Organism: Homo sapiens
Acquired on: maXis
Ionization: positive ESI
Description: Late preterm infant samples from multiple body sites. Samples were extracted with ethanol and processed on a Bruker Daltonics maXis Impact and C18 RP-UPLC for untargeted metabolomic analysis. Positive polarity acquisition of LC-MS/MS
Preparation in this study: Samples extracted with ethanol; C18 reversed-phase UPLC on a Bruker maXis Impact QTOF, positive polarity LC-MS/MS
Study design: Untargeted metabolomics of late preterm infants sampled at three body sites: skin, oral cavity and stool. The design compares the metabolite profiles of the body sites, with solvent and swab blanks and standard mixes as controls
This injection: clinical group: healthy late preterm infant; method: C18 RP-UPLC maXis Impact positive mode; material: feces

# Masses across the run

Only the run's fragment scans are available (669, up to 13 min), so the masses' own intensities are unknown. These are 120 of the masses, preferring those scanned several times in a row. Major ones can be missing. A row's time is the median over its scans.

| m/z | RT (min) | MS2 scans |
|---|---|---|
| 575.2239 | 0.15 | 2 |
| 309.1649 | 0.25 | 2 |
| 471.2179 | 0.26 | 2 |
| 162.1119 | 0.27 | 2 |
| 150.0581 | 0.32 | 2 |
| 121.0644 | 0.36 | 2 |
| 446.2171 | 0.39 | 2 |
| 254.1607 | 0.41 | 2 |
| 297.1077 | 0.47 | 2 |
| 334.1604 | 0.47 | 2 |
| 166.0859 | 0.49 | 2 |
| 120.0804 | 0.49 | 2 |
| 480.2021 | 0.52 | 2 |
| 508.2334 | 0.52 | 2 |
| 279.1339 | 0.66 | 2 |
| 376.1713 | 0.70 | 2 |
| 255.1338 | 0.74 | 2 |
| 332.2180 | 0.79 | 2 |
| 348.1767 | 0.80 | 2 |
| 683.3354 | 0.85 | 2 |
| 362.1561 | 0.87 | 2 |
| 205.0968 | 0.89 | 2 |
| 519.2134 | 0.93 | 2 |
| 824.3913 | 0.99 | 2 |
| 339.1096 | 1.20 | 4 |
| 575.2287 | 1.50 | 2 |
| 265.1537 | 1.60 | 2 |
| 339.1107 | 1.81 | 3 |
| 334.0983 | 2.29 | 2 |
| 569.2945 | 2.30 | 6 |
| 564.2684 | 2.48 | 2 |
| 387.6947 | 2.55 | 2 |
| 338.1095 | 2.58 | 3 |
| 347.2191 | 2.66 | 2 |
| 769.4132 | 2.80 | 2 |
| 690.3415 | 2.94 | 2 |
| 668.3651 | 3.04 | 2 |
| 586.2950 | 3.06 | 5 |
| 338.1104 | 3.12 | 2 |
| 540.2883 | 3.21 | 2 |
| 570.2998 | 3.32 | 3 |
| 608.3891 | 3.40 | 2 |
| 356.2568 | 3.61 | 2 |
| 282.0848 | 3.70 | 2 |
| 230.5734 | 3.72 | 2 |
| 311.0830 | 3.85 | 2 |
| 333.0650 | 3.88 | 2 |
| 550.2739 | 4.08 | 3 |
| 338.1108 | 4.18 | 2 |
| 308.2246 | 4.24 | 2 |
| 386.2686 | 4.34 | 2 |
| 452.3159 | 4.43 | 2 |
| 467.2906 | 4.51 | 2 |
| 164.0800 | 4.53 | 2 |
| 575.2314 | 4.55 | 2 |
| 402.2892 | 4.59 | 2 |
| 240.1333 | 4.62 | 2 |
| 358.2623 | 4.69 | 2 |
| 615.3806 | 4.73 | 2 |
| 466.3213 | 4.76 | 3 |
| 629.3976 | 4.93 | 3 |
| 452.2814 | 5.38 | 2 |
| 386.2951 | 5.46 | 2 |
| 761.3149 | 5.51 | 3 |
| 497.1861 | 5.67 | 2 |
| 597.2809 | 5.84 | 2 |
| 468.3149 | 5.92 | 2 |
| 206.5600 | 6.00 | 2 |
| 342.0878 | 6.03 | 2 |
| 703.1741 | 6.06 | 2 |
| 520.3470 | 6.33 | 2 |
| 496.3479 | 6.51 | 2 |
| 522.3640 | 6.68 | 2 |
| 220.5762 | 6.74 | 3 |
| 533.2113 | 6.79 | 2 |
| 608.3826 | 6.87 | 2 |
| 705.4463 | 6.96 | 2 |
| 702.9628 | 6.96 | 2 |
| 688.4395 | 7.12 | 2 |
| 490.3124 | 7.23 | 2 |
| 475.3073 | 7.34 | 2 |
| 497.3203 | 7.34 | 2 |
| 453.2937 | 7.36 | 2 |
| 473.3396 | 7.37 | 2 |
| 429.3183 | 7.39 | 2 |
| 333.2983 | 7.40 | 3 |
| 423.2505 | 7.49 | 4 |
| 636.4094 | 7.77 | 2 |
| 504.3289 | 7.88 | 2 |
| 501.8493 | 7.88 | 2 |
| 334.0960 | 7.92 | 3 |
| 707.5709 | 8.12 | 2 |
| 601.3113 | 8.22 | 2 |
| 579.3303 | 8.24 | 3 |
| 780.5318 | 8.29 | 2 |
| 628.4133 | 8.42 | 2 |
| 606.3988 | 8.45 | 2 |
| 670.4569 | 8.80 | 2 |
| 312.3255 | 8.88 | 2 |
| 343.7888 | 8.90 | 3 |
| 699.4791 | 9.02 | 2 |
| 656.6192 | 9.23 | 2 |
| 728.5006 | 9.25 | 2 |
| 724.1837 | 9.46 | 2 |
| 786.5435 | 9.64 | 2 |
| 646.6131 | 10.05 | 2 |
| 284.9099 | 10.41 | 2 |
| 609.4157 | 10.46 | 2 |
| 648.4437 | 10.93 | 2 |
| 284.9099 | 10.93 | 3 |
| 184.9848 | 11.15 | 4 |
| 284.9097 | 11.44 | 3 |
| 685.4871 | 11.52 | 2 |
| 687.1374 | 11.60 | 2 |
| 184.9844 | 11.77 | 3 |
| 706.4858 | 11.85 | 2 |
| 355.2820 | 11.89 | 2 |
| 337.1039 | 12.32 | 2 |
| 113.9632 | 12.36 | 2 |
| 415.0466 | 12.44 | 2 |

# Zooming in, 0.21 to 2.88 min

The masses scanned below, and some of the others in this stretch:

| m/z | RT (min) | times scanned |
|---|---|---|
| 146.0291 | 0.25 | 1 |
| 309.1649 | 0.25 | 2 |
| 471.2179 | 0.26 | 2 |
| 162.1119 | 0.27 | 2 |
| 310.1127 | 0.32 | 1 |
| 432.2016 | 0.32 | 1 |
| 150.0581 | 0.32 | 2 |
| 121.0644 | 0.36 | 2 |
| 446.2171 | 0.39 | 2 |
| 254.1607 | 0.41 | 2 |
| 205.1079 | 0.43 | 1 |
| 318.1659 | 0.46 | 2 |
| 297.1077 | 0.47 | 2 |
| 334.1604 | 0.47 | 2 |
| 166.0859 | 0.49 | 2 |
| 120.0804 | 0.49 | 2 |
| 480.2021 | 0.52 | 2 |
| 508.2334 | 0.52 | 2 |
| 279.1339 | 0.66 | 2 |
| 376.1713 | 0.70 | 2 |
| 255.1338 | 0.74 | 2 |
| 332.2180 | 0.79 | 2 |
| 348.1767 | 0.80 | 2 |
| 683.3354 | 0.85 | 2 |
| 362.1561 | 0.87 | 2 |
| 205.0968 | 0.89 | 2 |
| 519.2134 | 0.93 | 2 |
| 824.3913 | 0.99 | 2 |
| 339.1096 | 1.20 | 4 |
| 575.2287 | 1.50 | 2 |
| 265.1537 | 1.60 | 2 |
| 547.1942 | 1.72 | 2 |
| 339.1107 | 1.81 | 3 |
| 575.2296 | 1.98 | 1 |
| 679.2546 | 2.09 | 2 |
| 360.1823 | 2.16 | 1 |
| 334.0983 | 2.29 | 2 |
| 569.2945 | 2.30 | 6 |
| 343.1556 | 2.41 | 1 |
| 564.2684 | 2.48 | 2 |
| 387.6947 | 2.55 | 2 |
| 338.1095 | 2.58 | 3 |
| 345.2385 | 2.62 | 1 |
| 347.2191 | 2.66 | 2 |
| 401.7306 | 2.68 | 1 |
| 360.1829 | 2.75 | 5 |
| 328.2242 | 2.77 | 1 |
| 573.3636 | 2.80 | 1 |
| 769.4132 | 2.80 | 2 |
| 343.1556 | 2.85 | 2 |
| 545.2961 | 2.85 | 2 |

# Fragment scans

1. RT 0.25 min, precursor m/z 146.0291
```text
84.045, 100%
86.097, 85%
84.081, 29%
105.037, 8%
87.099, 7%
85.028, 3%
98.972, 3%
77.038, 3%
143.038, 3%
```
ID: Low-mass fragments fit 84.045 C4H6NO+. Commonly read as 84.045 (glutamate or glutamine fragment), though other structures fit.

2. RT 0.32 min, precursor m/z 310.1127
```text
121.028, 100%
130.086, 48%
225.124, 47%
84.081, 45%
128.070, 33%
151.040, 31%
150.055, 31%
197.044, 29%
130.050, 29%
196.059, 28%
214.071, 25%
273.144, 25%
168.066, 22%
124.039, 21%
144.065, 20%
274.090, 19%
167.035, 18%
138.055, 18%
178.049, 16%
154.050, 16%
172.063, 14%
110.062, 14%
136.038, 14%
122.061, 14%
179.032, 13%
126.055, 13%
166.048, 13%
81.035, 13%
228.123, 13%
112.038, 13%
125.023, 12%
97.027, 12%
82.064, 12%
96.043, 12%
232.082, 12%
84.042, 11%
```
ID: Likely N-acetylneuraminate, CC(=O)NC1C(O)CC(O)(C(=O)O)OC1C(O)C(O)CO or a close isomer (C11H19NO9, [M+H]+). Estimated probability 0.84. Likely class: Organooxygen compounds.
Structure candidates for C11H19NO9 [M+H]+, most likely first: 0.48 N-acetylneuraminate, CC(=O)NC1C(O)CC(O)(C(=O)O)OC1C(O)C(O)CO; 0.08 Aceneuramic acid, CC(=O)NC(C(O)CC(=O)C(=O)O)C(O)C(O)C(O)CO; 0.08 CC(=O)NC1C(O)CC2(OC1C(O)C(O)CO)OC2(O)O; 0.06 CC(=O)NC(C(O)C(O)CO)C1OC(O)(C(=O)O)CC1O; 0.05 CC(=O)NC1C(O)CC(O)(C(=O)O)OC(C(O)CO)C1O; 0.25 other
Assigned peaks: 274.090 C11H16NO7+ (loss of 2 H2O); 232.082 C9H14NO6+ (loss of C2H6O3); 214.071 C9H12NO5+; 197.044 C9H9O5+; 196.059 C9H10NO4+; 179.032 C9H7O4+; 178.049 C9H8NO3+; 168.066 C8H10NO3+; 167.035 C8H7O4+; 166.048 C8H8NO3+; 154.050 C7H8NO3+; 151.040 C8H7O3+; 150.055 C8H8NO2+; 144.065 C6H10NO3+ (loss of C5H10O6); 138.055 C7H8NO2+; 136.038 C7H6NO2+; 130.086 C6H12NO2+ (loss of C5H8O7); 130.050 C5H8NO3+ (loss of C6H12O6); 128.070 C6H10NO2+ (loss of C5H10O7); 126.055 C6H8NO2+ (loss of C5H12O7); 125.023 C6H5O3+; 124.039 C6H6NO2+; 122.061 C7H8NO+; 121.028 C7H5O2+; 112.038 C5H6NO2+ (loss of C6H14O7); 97.027 C5H5O2+; 96.043 C5H6NO+; 84.081 C5H10N+; 84.042 C4H6NO+; 82.064 C5H8N+; 81.035 C5H5O+

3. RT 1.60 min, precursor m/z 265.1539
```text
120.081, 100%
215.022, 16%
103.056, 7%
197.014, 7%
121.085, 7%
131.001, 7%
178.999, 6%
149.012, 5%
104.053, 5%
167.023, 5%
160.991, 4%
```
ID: Likely formula C14H20N2O3 ([M+H]+, ion C14H21N2O3+). Estimated probability 0.92. Likely class: Carboxylic acids and derivatives. This scan alone may not settle the call.
Assigned peaks: 120.081 C8H10N+ (loss of C6H11NO3); 103.056 C8H7+ (loss of C6H14N2O3)

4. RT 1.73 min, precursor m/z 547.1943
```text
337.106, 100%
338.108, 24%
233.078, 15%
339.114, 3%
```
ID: Tentative formulas, best first: C26H31N2O11+ 0.09.

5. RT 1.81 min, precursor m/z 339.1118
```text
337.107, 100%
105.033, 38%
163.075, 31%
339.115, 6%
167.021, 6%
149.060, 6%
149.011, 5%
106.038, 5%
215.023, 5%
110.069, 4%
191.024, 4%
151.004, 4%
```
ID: [M+Na]+ of C18H18O5, probably Diethylene glycol dibenzoate, O=C(OCCOCCOC(=O)c1ccccc1)c1ccccc1. The selected precursor is its M+2 isotope peak. Estimated probability 0.70.

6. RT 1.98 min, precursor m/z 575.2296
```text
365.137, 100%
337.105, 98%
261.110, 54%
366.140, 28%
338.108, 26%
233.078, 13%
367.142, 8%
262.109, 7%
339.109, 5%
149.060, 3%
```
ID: Likely formula C31H36O9 ([M+Na]+, ion C31H36NaO9+). Estimated probability 0.80.

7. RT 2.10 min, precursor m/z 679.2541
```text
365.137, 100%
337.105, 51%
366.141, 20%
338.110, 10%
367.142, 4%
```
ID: Tentative formulas, best first: C40H39O10+ 0.17.

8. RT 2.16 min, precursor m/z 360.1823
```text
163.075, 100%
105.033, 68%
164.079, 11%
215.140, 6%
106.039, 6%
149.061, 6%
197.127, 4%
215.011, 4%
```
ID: Tentatively Di(propylene glycol) dibenzoate, CC(COCC(C)OC(=O)c1ccccc1)OC(=O)c1ccccc1 (C20H22O5, [M+NH4]+). Estimated probability 0.63. Likely class: Benzene and substituted derivatives.
Structure candidates for C20H22O5 [M+NH4]+, most likely first: 0.63 Di(propylene glycol) dibenzoate, CC(COCC(C)OC(=O)c1ccccc1)OC(=O)c1ccccc1; 0.14 2-(2-benzoyloxypropoxy)propyl benzoate, CC(COC(=O)c1ccccc1)OCC(C)OC(=O)c1ccccc1; 0.06 2-(1-benzoyloxypropan-2-yloxy)propyl benzoate, CC(COC(=O)c1ccccc1)OC(C)COC(=O)c1ccccc1; 0.04 3-(3-benzoyloxypropoxy)propyl benzoate, O=C(OCCCOCCCOC(=O)c1ccccc1)c1ccccc1; 0.13 other
Assigned peaks: 163.075 C10H11O2+ (loss of C10H15NO3); 149.061 C9H9O2+; 105.033 C7H5O+

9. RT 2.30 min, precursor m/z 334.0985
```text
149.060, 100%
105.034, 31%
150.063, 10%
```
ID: No annotation.

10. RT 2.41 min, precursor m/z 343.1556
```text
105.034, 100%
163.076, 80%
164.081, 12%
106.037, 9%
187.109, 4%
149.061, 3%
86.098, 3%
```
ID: Tentatively Di(propylene glycol) dibenzoate, CC(COCC(C)OC(=O)c1ccccc1)OC(=O)c1ccccc1 (C20H22O5, [M+H]+). Estimated probability 0.60. Likely class: Benzene and substituted derivatives.
Structure candidates for C20H22O5 [M+H]+, most likely first: 0.60 Di(propylene glycol) dibenzoate, CC(COCC(C)OC(=O)c1ccccc1)OC(=O)c1ccccc1; 0.11 2-(2-benzoyloxypropoxy)propyl benzoate, CC(COC(=O)c1ccccc1)OCC(C)OC(=O)c1ccccc1; 0.10 3-(3-benzoyloxypropoxy)propyl benzoate, O=C(OCCCOCCCOC(=O)c1ccccc1)c1ccccc1; 0.09 2-(1-benzoyloxypropan-2-yloxy)propyl benzoate, CC(COC(=O)c1ccccc1)OC(C)COC(=O)c1ccccc1; 0.10 other
Assigned peaks: 163.076 C10H11O2+ (loss of C10H12O3); 105.034 C7H5O+

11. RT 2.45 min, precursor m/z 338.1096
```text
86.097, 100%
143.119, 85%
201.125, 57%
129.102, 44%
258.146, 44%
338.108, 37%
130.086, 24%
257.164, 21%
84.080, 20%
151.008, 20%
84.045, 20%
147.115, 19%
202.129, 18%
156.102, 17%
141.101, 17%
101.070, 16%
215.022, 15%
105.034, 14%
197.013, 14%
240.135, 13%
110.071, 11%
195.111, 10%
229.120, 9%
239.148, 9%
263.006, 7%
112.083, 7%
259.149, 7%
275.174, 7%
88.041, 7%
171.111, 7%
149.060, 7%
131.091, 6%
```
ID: Low-mass fragments fit 101.070 C4H9N2O+, 88.041 C3H6NO2+, 86.097 C5H12N+, 84.080 C5H10N+, 84.045 C4H6NO+. Commonly read as 86.097 (leucine or isoleucine immonium), 84.080 (lysine or pipecolate immonium), 84.045 (glutamate or glutamine fragment), though other structures fit. Tentative formulas, best first: C13H16N5O6+ 0.36.

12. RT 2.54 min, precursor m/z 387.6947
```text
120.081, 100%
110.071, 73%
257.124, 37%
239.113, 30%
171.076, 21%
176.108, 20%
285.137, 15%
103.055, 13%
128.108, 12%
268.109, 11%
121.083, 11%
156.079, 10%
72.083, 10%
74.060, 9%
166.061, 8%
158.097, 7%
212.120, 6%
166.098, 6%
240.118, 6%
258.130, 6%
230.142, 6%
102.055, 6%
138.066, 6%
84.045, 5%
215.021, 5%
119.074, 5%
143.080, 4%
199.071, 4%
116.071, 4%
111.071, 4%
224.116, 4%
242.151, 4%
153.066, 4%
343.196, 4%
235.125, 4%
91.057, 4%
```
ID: Low-mass fragments fit 102.055 C4H8NO2+, 74.060 C3H8NO+.

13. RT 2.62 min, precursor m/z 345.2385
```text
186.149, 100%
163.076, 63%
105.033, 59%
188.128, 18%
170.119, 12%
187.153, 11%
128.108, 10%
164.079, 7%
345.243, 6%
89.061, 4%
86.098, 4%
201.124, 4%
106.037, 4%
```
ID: Likely formula C17H32N2O5 ([M+H]+, ion C17H33N2O5+). Estimated probability 0.85. Likely class: Carboxylic acids and derivatives.
Assigned peaks: 188.128 C9H18NO3+ (loss of C8H15NO2); 186.149 C10H20NO2+ (loss of C7H13NO3); 170.119 C9H16NO2+ (loss of C8H17NO3); 163.076 C10H11O2+; 128.108 C7H14NO+; 105.033 C7H5O+; 86.098 C5H12N+

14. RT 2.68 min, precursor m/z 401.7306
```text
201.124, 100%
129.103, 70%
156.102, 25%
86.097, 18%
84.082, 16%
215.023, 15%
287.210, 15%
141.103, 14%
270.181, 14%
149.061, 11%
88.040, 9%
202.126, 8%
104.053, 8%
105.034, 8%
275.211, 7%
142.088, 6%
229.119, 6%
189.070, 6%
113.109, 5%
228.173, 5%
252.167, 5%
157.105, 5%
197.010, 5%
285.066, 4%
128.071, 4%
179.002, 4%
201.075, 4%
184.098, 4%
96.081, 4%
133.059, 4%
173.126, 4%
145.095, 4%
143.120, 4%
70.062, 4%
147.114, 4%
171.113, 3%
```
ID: Low-mass fragments fit 113.109 C6H13N2+, 88.040 C3H6NO2+, 86.097 C5H12N+, 84.082 C5H10N+. Commonly read as 86.097 (leucine or isoleucine immonium), 84.082 (lysine or pipecolate immonium), though other structures fit.

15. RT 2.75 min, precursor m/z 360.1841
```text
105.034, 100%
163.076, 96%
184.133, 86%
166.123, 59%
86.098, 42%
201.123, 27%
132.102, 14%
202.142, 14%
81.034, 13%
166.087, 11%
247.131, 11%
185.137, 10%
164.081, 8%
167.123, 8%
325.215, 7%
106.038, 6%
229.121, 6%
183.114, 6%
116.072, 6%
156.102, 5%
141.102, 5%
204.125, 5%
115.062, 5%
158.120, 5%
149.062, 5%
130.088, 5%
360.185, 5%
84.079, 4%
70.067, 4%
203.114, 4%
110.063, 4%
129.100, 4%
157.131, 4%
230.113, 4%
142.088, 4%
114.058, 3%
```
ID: Tentative composition C20H26NO5+. This scan alone may not settle the call. Estimated probability 0.89.
Assigned peaks: 247.131 C15H19O3+ (loss of C5H7NO2); 229.121 C15H17O2+ (loss of C5H9NO3); 204.125 C9H18NO4+ (loss of C11H8O); 202.142 C10H20NO3+ (loss of C10H6O2); 184.133 C10H18NO2+ (loss of C10H8O3); 166.123 C10H16NO+ (loss of C10H10O4); 166.087 C9H12NO2+ (loss of C11H14O3); 163.076 C10H11O2+ (loss of C10H15NO3); 156.102 C8H14NO2+; 132.102 C6H14NO2+; 105.034 C7H5O+; 86.098 C5H12N+; 84.079 C5H10N+; 81.034 C5H5O+; 70.067 C4H8N+

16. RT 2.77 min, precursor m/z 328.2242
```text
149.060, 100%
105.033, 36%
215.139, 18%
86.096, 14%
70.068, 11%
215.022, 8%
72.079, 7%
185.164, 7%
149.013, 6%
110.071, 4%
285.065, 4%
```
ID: Likely formula C16H29N3O4 ([M+H]+, ion C16H30N3O4+). This scan alone may not settle the call. Estimated probability 0.90.
Assigned peaks: 215.139 C10H19N2O3+ (loss of C6H11NO); 185.164 C10H21N2O+ (loss of C6H9NO3); 149.060 C9H9O2+; 110.071 C5H8N3+; 105.033 C7H5O+; 86.096 C5H12N+; 72.079 C4H10N+

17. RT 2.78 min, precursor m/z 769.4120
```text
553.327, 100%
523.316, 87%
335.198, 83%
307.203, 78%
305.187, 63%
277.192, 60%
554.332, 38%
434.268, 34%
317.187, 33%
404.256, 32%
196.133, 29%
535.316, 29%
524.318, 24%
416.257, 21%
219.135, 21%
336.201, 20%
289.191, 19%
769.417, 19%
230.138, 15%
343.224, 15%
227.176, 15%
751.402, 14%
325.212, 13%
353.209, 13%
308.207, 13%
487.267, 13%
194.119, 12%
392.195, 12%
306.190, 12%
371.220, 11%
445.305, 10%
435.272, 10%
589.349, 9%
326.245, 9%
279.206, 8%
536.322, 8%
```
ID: Losses from the precursor: H2O to 751.402, C12H20O10 to 445.305.

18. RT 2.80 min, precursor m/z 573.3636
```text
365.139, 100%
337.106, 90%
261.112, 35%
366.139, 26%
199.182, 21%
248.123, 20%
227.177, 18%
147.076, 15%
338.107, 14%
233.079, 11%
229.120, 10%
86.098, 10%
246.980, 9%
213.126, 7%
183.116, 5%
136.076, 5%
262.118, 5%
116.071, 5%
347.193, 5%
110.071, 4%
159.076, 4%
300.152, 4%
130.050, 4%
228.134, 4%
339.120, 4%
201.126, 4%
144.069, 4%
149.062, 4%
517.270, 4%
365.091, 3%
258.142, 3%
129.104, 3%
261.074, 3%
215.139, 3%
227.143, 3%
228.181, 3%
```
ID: Tentatively CCC(C)C(NC(=O)C(N)CC(C)C)C(=O)NC(C(=O)NC(C(=O)NC(CCC(N)=O)C(=O)O)C(C)O)C(C)C or a related isomer (C26H48N6O8, [M+H]+). This scan alone may not settle the call. Estimated probability 0.51.
Structure candidates for C26H48N6O8 [M+H]+, most likely first: 0.20 CCC(C)C(NC(=O)C(N)CC(C)C)C(=O)NC(C(=O)NC(C(=O)NC(CCC(N)=O)C(=O)O)C(C)O)C(C)C; 0.80 other
Assigned peaks: 365.139 C11H21N6O8+; 347.193 C14H27N4O6+; 337.106 C9H17N6O8+; 248.123 C9H18N3O5+; 213.126 C15H17O+; 199.182 C11H23N2O+; 183.116 C14H15+; 159.076 C6H11N2O3+; 147.076 C5H11N2O3+; 136.076 C8H10NO+; 116.071 C5H10NO2+; 110.071 C5H8N3+; 86.098 C5H12N+

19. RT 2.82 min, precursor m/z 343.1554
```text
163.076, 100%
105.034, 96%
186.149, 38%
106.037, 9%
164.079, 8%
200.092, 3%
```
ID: Likely formula C20H22O5 ([M+H]+, ion C20H23O5+). This scan alone may not settle the call. Estimated probability 0.88.
Structure candidates for C20H22O5 [M+H]+, most likely first: 0.28 Di(propylene glycol) dibenzoate, CC(COCC(C)OC(=O)c1ccccc1)OC(=O)c1ccccc1; 0.17 2-(2-benzoyloxypropoxy)propyl benzoate, CC(COC(=O)c1ccccc1)OCC(C)OC(=O)c1ccccc1; 0.09 3-(3-benzoyloxypropoxy)propyl benzoate, O=C(OCCCOCCCOC(=O)c1ccccc1)c1ccccc1; 0.03 3-(2-benzoyloxypropoxy)propyl benzoate, CC(COCCCOC(=O)c1ccccc1)OC(=O)c1ccccc1; 0.43 other
Assigned peaks: 163.076 C10H11O2+ (loss of C10H12O3); 105.034 C7H5O+

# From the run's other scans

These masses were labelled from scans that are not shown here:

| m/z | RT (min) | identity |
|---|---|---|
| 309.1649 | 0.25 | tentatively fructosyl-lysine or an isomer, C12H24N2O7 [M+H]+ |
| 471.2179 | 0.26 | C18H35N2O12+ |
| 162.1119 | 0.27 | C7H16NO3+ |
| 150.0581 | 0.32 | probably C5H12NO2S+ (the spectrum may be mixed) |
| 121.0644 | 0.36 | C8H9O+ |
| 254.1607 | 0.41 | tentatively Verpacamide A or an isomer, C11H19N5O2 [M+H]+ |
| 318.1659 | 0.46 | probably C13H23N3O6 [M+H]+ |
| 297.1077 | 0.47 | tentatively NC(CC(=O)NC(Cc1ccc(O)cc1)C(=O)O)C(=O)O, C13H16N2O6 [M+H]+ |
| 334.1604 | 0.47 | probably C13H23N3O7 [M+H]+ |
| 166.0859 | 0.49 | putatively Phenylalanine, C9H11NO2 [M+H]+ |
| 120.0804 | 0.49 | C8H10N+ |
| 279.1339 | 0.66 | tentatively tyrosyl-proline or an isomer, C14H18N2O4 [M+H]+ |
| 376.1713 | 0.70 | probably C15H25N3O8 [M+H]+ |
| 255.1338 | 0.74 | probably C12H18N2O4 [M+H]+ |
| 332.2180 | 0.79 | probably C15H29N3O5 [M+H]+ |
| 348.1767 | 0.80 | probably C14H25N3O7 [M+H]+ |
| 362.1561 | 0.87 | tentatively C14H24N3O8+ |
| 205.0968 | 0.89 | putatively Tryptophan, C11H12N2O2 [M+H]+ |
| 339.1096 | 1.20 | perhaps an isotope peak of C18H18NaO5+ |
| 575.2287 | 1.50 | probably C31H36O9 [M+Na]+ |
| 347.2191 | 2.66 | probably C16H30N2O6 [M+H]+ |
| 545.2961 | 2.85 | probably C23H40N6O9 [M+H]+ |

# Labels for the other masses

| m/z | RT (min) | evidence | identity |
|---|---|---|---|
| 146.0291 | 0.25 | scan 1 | no label |
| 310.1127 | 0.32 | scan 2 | likely N-acetylneuraminate or an isomer, C11H19NO9 [M+H]+ |
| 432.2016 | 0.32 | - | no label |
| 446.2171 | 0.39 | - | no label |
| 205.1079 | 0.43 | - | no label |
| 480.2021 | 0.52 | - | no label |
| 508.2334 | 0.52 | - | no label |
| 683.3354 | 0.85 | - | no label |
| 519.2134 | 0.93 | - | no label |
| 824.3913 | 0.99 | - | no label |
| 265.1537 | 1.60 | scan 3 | probably C14H20N2O3 [M+H]+ |
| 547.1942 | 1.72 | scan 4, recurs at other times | no label (perhaps background, or a peak's tail) |
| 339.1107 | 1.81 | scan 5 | perhaps an isotope peak of C18H18NaO5+ |
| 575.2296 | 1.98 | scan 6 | probably C31H36O9 [M+Na]+ |
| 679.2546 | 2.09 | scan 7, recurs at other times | no label (perhaps background, or a peak's tail) |
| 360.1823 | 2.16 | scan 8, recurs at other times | tentatively Di(propylene glycol) dibenzoate, C20H22O5 [M+NH4]+, usually a lab contaminant (perhaps background, or a peak's tail) |
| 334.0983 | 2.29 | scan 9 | no label |
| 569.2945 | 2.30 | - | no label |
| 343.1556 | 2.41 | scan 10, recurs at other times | tentatively Di(propylene glycol) dibenzoate, C20H22O5 [M+H]+, usually a lab contaminant (perhaps background, or a peak's tail) |
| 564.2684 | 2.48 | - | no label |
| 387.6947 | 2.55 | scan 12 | no label |
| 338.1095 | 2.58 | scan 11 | no label |
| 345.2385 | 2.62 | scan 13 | probably C17H32N2O5 [M+H]+ |
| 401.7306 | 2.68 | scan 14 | no label |
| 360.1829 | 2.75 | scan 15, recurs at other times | tentatively C20H26NO5+ (perhaps background, or a peak's tail) |
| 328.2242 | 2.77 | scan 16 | probably C16H29N3O4 [M+H]+ |
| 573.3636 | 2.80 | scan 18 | tentatively CCC(C)C(NC(=O)C(N)CC(C)C)C(=O)NC(C(=O)NC(C(=O)NC(CCC(N)=O)C(=O)O)C(C)O)C(C)C or an isomer, C26H48N6O8 [M+H]+ |
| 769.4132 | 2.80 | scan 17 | no label |
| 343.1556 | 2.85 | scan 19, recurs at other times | probably C20H22O5 [M+H]+ (perhaps background, or a peak's tail) |